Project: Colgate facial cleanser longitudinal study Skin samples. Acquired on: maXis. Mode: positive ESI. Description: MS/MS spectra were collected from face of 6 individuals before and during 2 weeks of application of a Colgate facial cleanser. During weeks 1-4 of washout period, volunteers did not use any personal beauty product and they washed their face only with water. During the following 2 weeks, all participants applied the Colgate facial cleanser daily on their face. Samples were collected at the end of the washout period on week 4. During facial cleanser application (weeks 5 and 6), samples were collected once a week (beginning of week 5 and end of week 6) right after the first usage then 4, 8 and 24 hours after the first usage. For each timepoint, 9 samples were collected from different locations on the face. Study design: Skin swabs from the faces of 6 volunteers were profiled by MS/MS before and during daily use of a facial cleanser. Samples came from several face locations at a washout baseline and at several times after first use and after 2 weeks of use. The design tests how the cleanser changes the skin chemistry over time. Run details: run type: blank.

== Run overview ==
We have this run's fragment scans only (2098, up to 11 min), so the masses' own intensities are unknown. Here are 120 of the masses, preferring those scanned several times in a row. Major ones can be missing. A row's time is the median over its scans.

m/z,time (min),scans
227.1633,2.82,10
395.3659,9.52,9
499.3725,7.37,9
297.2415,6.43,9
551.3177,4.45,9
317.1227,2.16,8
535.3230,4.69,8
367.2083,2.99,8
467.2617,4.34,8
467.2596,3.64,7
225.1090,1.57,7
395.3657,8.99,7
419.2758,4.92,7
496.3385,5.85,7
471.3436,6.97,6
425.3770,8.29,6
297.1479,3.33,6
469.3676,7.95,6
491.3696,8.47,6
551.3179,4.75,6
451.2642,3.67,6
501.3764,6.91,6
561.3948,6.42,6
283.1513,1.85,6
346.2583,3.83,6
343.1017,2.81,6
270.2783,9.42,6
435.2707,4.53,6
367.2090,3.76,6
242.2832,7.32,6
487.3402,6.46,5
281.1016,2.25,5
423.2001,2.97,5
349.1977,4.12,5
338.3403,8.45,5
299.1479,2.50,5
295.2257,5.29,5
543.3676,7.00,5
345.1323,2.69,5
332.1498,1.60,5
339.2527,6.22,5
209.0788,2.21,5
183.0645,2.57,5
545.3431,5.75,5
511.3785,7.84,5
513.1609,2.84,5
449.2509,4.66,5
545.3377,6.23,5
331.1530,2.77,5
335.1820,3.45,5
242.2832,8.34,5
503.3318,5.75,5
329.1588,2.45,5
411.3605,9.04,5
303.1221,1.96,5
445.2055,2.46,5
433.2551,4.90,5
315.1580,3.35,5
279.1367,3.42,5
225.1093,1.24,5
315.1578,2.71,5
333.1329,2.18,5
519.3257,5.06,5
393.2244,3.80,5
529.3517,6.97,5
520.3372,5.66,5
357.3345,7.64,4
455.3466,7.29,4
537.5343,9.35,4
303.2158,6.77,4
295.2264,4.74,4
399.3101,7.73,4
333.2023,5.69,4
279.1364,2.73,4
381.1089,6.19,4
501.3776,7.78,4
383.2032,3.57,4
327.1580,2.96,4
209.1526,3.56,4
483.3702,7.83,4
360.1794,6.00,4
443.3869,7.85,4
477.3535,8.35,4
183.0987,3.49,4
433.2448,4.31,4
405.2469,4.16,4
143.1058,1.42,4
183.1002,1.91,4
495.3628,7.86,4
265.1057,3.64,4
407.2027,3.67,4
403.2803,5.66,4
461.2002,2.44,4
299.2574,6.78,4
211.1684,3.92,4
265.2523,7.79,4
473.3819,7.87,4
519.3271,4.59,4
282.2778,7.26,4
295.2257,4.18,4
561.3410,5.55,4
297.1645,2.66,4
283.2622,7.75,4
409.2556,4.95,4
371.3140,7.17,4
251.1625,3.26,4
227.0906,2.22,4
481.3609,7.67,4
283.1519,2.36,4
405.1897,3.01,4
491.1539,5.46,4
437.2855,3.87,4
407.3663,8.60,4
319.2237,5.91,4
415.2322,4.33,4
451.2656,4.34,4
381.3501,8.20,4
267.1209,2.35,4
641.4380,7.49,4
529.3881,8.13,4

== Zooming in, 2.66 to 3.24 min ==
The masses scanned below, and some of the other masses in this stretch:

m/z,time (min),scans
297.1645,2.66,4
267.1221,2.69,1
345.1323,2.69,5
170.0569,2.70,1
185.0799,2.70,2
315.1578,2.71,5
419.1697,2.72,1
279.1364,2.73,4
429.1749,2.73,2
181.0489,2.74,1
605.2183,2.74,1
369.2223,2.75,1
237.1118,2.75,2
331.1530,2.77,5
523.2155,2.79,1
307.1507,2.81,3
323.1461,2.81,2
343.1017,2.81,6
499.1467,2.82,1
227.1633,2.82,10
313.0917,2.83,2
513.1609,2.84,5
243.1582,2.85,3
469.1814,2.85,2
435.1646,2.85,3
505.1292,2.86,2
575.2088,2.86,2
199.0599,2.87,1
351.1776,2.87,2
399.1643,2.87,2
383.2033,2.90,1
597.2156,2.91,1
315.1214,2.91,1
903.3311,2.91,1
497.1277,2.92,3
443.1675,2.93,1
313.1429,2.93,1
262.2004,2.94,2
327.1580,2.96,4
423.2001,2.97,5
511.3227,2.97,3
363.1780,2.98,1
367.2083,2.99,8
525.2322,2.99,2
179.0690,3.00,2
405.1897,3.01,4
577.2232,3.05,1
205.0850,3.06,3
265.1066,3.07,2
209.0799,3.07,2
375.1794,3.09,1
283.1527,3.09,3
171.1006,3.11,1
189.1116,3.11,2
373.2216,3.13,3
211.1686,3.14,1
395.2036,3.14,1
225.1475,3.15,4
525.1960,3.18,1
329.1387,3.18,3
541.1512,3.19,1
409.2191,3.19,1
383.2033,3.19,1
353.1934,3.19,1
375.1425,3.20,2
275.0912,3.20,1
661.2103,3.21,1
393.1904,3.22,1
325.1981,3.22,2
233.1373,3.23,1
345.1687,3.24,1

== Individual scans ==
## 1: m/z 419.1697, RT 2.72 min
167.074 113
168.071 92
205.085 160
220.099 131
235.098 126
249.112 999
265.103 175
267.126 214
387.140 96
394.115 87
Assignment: Composition C22H27O8+; not identified further. A better scan would help confirm this. (p = 0.97).
Chance of each structure for C22H26O8 [M+H]+:
- syringaresinol, COc1cc(C2OCC3C(c4cc(OC)c(O)c(OC)c4)OCC23)cc(OC)c1O, p=21%
- COc1cc2c(c(OC)c1O)OCC1Cc3cc(OC)c(O)c(OC)c3C2C1CO, p=3%
- other, p=76%
Peak assignments:
- m/z 205.085 C12H13O3+
- m/z 235.098 C13H15O4+ (C9H12O4 lost)
- m/z 249.112 C14H17O4+ (C8H10O4 lost)

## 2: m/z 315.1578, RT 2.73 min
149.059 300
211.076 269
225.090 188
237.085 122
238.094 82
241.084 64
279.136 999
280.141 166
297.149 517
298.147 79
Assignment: C19H23O4+; most likely C19H22O4 as [M+H]+. No structure assigned. (p = 0.81).
Chance of each structure for C19H22O4 [M+H]+:
- Oc1ccc2cc1-c1cc(ccc1O)CCC(O)CC(O)CC2, p=9%
- Oc1ccc2cc1Oc1ccc(cc1)CCC(O)CC(O)CC2, p=4%
- other, p=87%
Peak assignments:
- m/z 149.059 C9H9O2+ (C10H14O2 lost)
- m/z 211.076 C14H11O2+ (C5H12O2 lost)
- m/z 225.090 C15H13O2+ (C4H10O2 lost)
- m/z 241.084 C15H13O3+ (C4H10O lost)
- m/z 279.136 C19H19O2+ (2 H2O lost)
- m/z 297.149 C19H21O3+ (H2O lost)

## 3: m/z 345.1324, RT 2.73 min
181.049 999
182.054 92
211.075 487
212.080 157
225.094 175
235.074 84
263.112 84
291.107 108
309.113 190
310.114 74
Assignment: Tentative composition C19H21O6+. (p = 0.57).
Peak assignments:
- m/z 181.049 C9H9O4+ (C10H12O2 lost)
- m/z 211.075 C14H11O2+ (C5H10O4 lost)
- m/z 235.074 C16H11O2+
- m/z 309.113 C19H17O4+ (2 H2O lost)

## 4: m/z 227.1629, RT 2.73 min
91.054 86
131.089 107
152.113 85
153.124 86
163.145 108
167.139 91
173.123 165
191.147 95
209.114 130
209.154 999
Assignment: Tentative composition C13H23O3+. (p = 0.70).
Peak assignments:
- m/z 91.054 C7H7+
- m/z 209.154 C13H21O2+ (H2O lost)

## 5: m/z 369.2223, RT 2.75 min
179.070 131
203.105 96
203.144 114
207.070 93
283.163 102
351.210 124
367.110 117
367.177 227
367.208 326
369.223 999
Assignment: Neutral losses: H2O to 351.210. No confident formula. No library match.

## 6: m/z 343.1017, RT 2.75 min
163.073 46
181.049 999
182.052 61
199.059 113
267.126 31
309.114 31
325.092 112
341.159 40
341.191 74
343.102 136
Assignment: C15H19O9+; most likely C15H18O9 as [M+H]+. No structure assigned. A better scan would help confirm this. (p = 0.77).
Peak assignments:
- m/z 181.049 C9H9O4+ (C6H10O5 lost)
- m/z 199.059 C9H11O5+ (C6H8O4 lost)
- m/z 325.092 C15H17O8+ (H2O lost)
- m/z 343.102 C15H19O9+ (precursor)

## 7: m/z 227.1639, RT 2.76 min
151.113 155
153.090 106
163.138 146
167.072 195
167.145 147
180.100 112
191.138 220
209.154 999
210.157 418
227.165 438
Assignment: C13H23O3+; most likely C13H22O3 as [M+H]+. No structure assigned.

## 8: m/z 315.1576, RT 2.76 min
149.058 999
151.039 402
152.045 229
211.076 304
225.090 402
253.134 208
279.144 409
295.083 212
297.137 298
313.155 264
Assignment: Composition C19H23O4+; not identified further. A better scan would help confirm this. Much of the strong signal is not assigned to this ion.

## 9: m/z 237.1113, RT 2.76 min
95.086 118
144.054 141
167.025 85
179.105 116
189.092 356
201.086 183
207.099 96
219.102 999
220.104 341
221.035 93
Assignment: Tentative composition C13H17O4+. (p = 0.90).
Peak assignments:
- m/z 95.086 C7H11+ (C6H6O4 lost)
- m/z 179.105 C11H15O2+ (C2H2O2 lost)
- m/z 189.092 C12H13O2+ (CH4O2 lost)
- m/z 219.102 C13H15O3+ (H2O lost)

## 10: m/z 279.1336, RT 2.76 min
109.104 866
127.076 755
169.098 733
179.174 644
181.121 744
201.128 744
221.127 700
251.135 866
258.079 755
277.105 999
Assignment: Tentative composition C14H19N2O4+. This ion alone may not settle the call.

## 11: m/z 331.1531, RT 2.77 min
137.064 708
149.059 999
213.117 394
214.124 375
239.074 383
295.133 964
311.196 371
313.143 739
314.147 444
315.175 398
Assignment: C19H23O5+; most likely C19H22O5 as [M+H]+. No structure assigned. Much of the strong signal is not assigned to this ion.

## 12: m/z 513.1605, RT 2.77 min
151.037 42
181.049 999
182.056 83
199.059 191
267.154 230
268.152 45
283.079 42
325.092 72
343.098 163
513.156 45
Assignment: C23H29O13+; most likely C23H28O13 as [M+H]+. No structure assigned. (p = 0.80).
Chance of each structure for C23H28O13 [M+H]+:
- COc1cc(O)cc(OC)c1OC1OC(COC(=O)c2c(OC)cc(O)cc2OC)C(O)C(O)C1O, p=15%
- COc1cc(C(=O)OCC2OC(Oc3cc(O)c(OC)c(OC)c3)C(O)C(O)C2O)cc(OC)c1O, p=12%
- COc1cc(C(=O)OCC2OC(Oc3c(OC)cc(O)cc3OC)C(O)C(O)C2O)cc(OC)c1O, p=3%
- other, p=70%
Peak assignments:
- m/z 181.049 C9H9O4+
- m/z 199.059 C9H11O5+
- m/z 283.079 C13H15O7+
- m/z 325.092 C15H17O8+ (C8H12O5 lost)
- m/z 513.156 C23H29O13+ (precursor)

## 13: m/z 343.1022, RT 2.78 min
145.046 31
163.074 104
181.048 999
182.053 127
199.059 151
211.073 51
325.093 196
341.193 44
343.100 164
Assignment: C15H19O9+; most likely C15H18O9 as [M+H]+. No structure assigned. A better scan would help confirm this. (p = 0.77).
Peak assignments:
- m/z 163.074 C10H11O2+ (C5H8O7 lost)
- m/z 181.048 C9H9O4+ (C6H10O5 lost)
- m/z 199.059 C9H11O5+ (C6H8O4 lost)
- m/z 325.093 C15H17O8+ (H2O lost)
- m/z 343.100 C15H19O9+ (precursor)

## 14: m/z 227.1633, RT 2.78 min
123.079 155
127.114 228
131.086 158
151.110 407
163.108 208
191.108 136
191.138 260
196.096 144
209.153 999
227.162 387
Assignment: C13H23O3+; most likely C13H22O3 as [M+H]+. No structure assigned. (p = 0.77).
Peak assignments:
- m/z 123.079 C8H11O+ (C5H12O2 lost)
- m/z 131.086 C10H11+
- m/z 151.110 C10H15O+ (C3H8O2 lost)
- m/z 209.153 C13H21O2+ (H2O lost)
- m/z 227.162 C13H23O3+ (precursor)

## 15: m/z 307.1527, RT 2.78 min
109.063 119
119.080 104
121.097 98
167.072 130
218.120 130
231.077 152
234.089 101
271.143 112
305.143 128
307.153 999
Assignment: Tentative composition C15H24NaO5+. A better scan would help confirm this.

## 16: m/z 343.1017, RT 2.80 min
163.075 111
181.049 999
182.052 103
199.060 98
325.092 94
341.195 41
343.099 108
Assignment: [M+H-H2O]+ of C15H20O10; a weak lead is COc1cc(C(=O)OCC2OC(O)C(O)C(O)C2O)cc(OC)c1O or something close to it. (p = 0.51).
Chance of each structure for C15H20O10 [M+H-H2O]+:
- COc1cc(C(=O)OCC2OC(O)C(O)C(O)C2O)cc(OC)c1O, p=29%
- Benzoic acid + 1O, 2MeO, O-Hex, COc1cc(C(=O)OC2OC(CO)C(O)C(O)C2O)cc(OC)c1O, p=9%
- COc1cc(C(=O)OC2C(O)OC(CO)C(O)C2O)cc(OC)c1O, p=4%
- COc1cc(C(=O)OCC(O)C(O)C(O)C(O)C=O)cc(OC)c1O (in silico), p=3%
- other, p=55%
Peak assignments:
- m/z 163.075 C10H11O2+ (C5H8O7 lost)
- m/z 181.049 C9H9O4+ (C6H10O5 lost)
- m/z 199.060 C9H11O5+ (C6H8O4 lost)
- m/z 325.092 C15H17O8+ (H2O lost)
- m/z 343.099 C15H19O9+ (precursor)

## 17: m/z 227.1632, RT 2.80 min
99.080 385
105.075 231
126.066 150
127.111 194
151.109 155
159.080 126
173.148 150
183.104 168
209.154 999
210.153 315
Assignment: Tentative composition C13H23O3+. (p = 0.69).
Chance of each structure for C13H22O3 [M+H]+:
- 2,2,4,4-tetramethylhexane-1,3,5-tricarbaldehyde, CC(C=O)C(C)(C)C(C=O)C(C)(C)CC=O, p=8%
- 4,6,6-trimethyl-4-(2-oxopropyl)heptane-2,5-dione, CC(=O)CC(C)(CC(C)=O)C(=O)C(C)(C)C, p=5%
- CC1CCC2(O)C(C)(C)CC(=O)CC2(C)O1, p=3%
- CC12CCC(O)C(C)(C)C13CCC(C2)OO3, p=3%
- other, p=81%
Peak assignments:
- m/z 99.080 C6H11O+ (C7H12O2 lost)
- m/z 127.111 C8H15O+ (C5H8O2 lost)
- m/z 209.154 C13H21O2+ (H2O lost)

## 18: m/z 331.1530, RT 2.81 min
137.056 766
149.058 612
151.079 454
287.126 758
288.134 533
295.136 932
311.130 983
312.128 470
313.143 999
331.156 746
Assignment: C19H23O5+; most likely C19H22O5 as [M+H]+. No structure assigned.

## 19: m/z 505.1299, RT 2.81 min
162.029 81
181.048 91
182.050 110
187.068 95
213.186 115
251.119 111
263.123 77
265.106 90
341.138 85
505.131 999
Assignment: Tentative composition C22H26NaO12+. A better scan would help confirm this.

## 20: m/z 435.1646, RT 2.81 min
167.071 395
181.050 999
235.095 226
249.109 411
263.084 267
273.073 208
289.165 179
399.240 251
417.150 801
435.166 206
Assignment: C22H27O9+; most likely C22H26O9 as [M+H]+. No structure assigned.

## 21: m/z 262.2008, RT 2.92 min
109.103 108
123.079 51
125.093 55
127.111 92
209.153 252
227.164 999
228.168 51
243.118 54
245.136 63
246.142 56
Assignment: C13H28NO4+; most likely C13H24O4 as [M+NH4]+. No structure assigned. (p = 0.93).
Peak assignments:
- m/z 123.079 C8H11O+
- m/z 127.111 C8H15O+ (C5H13NO3 lost)
- m/z 209.153 C13H21O2+ (2 H2O + NH3 lost)
- m/z 227.164 C13H23O3+ (H2O + NH3 lost)

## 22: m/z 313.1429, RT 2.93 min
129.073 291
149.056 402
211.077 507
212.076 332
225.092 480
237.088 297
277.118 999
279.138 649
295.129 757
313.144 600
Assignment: C19H21O4+; most likely C19H20O4 as [M+H]+. No structure assigned.

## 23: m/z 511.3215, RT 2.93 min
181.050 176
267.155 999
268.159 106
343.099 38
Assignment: Elutes with scan 21, and together they fit one molecule, C13H24O4, as [M+NH4]+ there and [2M+Na]+ here. So this ion is probably C26H48NaO8+.
Peak assignments:
- m/z 181.050 C9H9O4+
- m/z 267.155 C13H24NaO4+

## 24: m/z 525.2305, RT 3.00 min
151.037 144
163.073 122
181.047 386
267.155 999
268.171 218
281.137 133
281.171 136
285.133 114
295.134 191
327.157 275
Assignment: Tentative composition C26H37O11+. A better scan would help confirm this. Much of the strong signal is not assigned to this ion.

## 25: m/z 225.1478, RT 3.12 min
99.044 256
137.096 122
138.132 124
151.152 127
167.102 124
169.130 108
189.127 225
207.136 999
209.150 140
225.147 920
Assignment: Composition C13H21O3+; not identified further. (p = 0.94).
Peak assignments:
- m/z 99.044 C5H7O2+ (C8H14O lost)
- m/z 137.096 C9H13O+ (C4H8O2 lost)
- m/z 189.127 C13H17O+ (2 H2O lost)
- m/z 207.136 C13H19O2+ (H2O lost)
- m/z 225.147 C13H21O3+ (precursor)

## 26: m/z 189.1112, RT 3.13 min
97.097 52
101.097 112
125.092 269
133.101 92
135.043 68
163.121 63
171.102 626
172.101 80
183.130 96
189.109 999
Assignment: Low-mass fragments fit 101.097 C6H13O+. No confident formula. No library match.

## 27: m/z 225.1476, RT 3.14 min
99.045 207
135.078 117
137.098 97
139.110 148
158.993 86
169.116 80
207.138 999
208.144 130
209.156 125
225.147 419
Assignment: Tentative composition C13H21O3+. (p = 0.72).
Chance of each structure for C13H20O3 [M+H]+:
- CC1C=CC2(O)C(C)(C)CC(=O)CC2(C)O1, p=14%
- 2-butanoyl-3-methoxy-5,5-dimethylcyclohex-2-en-1-one, CCCC(=O)C1=C(OC)CC(C)(C)CC1=O, p=6%
- other, p=80%
Peak assignments:
- m/z 99.045 C5H7O2+ (C8H14O lost)
- m/z 139.110 C9H15O+ (C4H6O2 lost)
- m/z 207.138 C13H19O2+ (H2O lost)
- m/z 225.147 C13H21O3+ (precursor)

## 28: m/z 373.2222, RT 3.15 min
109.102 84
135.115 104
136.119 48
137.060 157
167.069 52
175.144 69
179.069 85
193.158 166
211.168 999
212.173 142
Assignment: [M+H]+ of C19H32O7; a weak lead is CC1=C(CCC(C)OC2OC(CO)C(O)C(O)C2O)C(C)(C)CC(=O)C1 or something close to it. (p = 0.51). Likely class: Fatty Acyls.
Peak assignments:
- m/z 109.102 C8H13+
- m/z 137.060 C8H9O2+
- m/z 167.069 C9H11O3+
- m/z 179.069 C10H11O3+
- m/z 193.158 C13H21O+ (C6H12O6 lost)
- m/z 211.168 C13H23O2+ (C6H10O5 lost)

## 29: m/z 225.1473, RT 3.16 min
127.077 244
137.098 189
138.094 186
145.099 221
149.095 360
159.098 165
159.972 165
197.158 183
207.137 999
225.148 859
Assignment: Tentative composition C13H21O3+.

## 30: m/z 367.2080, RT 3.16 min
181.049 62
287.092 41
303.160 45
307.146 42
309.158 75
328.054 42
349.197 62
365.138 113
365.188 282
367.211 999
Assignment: Tentative composition C18H32NaO6+. A better scan would help confirm this.

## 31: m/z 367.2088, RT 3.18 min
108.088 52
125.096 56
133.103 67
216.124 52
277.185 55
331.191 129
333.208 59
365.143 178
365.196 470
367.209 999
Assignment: Tentative composition C18H32NaO6+. A better scan would help confirm this.

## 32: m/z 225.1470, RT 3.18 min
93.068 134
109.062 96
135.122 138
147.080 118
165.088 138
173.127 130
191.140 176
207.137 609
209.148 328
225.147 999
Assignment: Composition C13H21O3+; not identified further. A better scan would help confirm this.

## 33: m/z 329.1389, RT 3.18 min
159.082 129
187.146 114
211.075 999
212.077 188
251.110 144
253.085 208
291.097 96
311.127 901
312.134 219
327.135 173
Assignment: Tentative composition C19H21O5+. (p = 0.63).
Peak assignments:
- m/z 211.075 C14H11O2+ (C5H10O3 lost)
- m/z 253.085 C16H13O3+ (C3H8O2 lost)
- m/z 311.127 C19H19O4+ (H2O lost)

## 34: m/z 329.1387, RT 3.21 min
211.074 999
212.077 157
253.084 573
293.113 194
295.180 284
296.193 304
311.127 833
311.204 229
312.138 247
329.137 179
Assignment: C19H21O5+; most likely C19H20O5 as [M+H]+. No structure assigned. Much of the strong signal is not assigned to this ion.

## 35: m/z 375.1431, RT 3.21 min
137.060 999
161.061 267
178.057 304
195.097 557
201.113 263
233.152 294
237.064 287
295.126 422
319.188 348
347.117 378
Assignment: Composition C20H23O7+; not identified further. A better scan would help confirm this. Much of the strong signal is not assigned to this ion.

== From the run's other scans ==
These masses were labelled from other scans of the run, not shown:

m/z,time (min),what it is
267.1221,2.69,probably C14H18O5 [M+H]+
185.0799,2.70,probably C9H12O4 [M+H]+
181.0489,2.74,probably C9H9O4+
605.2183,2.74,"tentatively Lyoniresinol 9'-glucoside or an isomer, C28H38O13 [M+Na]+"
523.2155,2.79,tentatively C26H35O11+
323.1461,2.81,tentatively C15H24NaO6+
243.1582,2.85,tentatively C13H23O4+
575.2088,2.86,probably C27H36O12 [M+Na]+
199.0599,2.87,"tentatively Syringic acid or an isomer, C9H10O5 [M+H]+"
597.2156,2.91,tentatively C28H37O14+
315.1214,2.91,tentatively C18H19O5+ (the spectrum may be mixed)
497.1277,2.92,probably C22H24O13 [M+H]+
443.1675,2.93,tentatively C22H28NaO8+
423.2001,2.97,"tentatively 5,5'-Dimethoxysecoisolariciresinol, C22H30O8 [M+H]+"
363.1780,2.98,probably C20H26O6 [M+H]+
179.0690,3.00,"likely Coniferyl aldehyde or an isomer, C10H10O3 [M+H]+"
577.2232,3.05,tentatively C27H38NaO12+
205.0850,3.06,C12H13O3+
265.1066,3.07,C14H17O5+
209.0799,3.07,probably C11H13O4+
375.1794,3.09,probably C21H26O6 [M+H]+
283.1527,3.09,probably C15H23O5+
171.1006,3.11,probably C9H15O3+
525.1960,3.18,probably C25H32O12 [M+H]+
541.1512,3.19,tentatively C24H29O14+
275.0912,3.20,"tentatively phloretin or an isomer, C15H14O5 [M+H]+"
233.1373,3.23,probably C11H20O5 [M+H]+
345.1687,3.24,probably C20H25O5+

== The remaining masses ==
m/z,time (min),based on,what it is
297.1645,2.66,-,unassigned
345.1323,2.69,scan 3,tentatively C19H21O6+
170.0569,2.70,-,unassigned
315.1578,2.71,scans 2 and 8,probably C19H22O4 [M+H]+
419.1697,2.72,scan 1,probably C22H27O8+
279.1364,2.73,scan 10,tentatively C14H19N2O4+
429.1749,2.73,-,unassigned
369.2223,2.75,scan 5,unassigned
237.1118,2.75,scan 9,tentatively C13H17O4+
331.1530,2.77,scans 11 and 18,probably C19H22O5 [M+H]+ (the spectrum may be mixed)
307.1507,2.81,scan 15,tentatively C15H24NaO5+
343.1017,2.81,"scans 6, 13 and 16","tentatively COc1cc(C(=O)OCC2OC(O)C(O)C(O)C2O)cc(OC)c1O or an isomer, C15H20O10 [M+H-H2O]+"
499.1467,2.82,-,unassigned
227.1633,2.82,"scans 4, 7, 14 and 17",probably C13H22O3 [M+H]+
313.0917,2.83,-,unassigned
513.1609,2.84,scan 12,probably C23H28O13 [M+H]+
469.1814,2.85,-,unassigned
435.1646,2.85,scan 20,probably C22H26O9 [M+H]+
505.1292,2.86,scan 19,tentatively C22H26NaO12+
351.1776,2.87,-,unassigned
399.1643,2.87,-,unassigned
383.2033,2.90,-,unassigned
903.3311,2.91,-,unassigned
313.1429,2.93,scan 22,probably C19H20O4 [M+H]+
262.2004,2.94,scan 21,probably C13H24O4 [M+NH4]+
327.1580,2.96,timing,probably [M+H-2H2O]+ of the molecule that gives 363.1780 (C20H26O6)
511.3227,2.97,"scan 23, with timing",probably [2M+Na]+ of the molecule that gives 262.2004 (C13H24O4)
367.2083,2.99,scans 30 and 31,tentatively C18H32NaO6+
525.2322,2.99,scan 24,tentatively C26H37O11+ (the spectrum may be mixed)
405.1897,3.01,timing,"probably [M+H-H2O]+ of the molecule that gives 423.2001 (tentatively 5,5'-Dimethoxysecoisolariciresinol)"
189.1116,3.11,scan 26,unassigned
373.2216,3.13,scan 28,"tentatively CC1=C(CCC(C)OC2OC(CO)C(O)C(O)C2O)C(C)(C)CC(=O)C1 or an isomer, C19H32O7 [M+H]+"
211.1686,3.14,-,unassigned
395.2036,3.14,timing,probably [M+Na]+ of the molecule that gives 373.2216 (C19H32O7)
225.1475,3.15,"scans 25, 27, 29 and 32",C13H21O3+
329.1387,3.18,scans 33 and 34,probably C19H20O5 [M+H]+ (the spectrum may be mixed)
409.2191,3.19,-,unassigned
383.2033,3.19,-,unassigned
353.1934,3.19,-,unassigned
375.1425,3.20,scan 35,probably C20H23O7+ (the spectrum may be mixed)
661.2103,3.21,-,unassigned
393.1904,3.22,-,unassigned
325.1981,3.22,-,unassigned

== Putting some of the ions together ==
- At 2.94 min, 2 masses probably come from one molecule, C13H24O4: 262.2004 [M+NH4]+ and 511.3227 [2M+Na]+.
- At 2.97 min, 2 masses probably come from one molecule, tentatively 5,5'-Dimethoxysecoisolariciresinol (C22H30O8): 423.2001 [M+H]+ and 405.1897 [M+H-H2O]+.
- At 2.98 min, 2 masses probably come from one molecule, C20H26O6: 363.1780 [M+H]+ and 327.1580 [M+H-2H2O]+.
- At 3.13 min, 2 masses probably come from one molecule, tentatively CC1=C(CCC(C)OC2OC(CO)C(O)C(O)C2O)C(C)(C)CC(=O)C1 or an isomer (C19H32O7): 373.2216 [M+H]+ and 395.2036 [M+Na]+.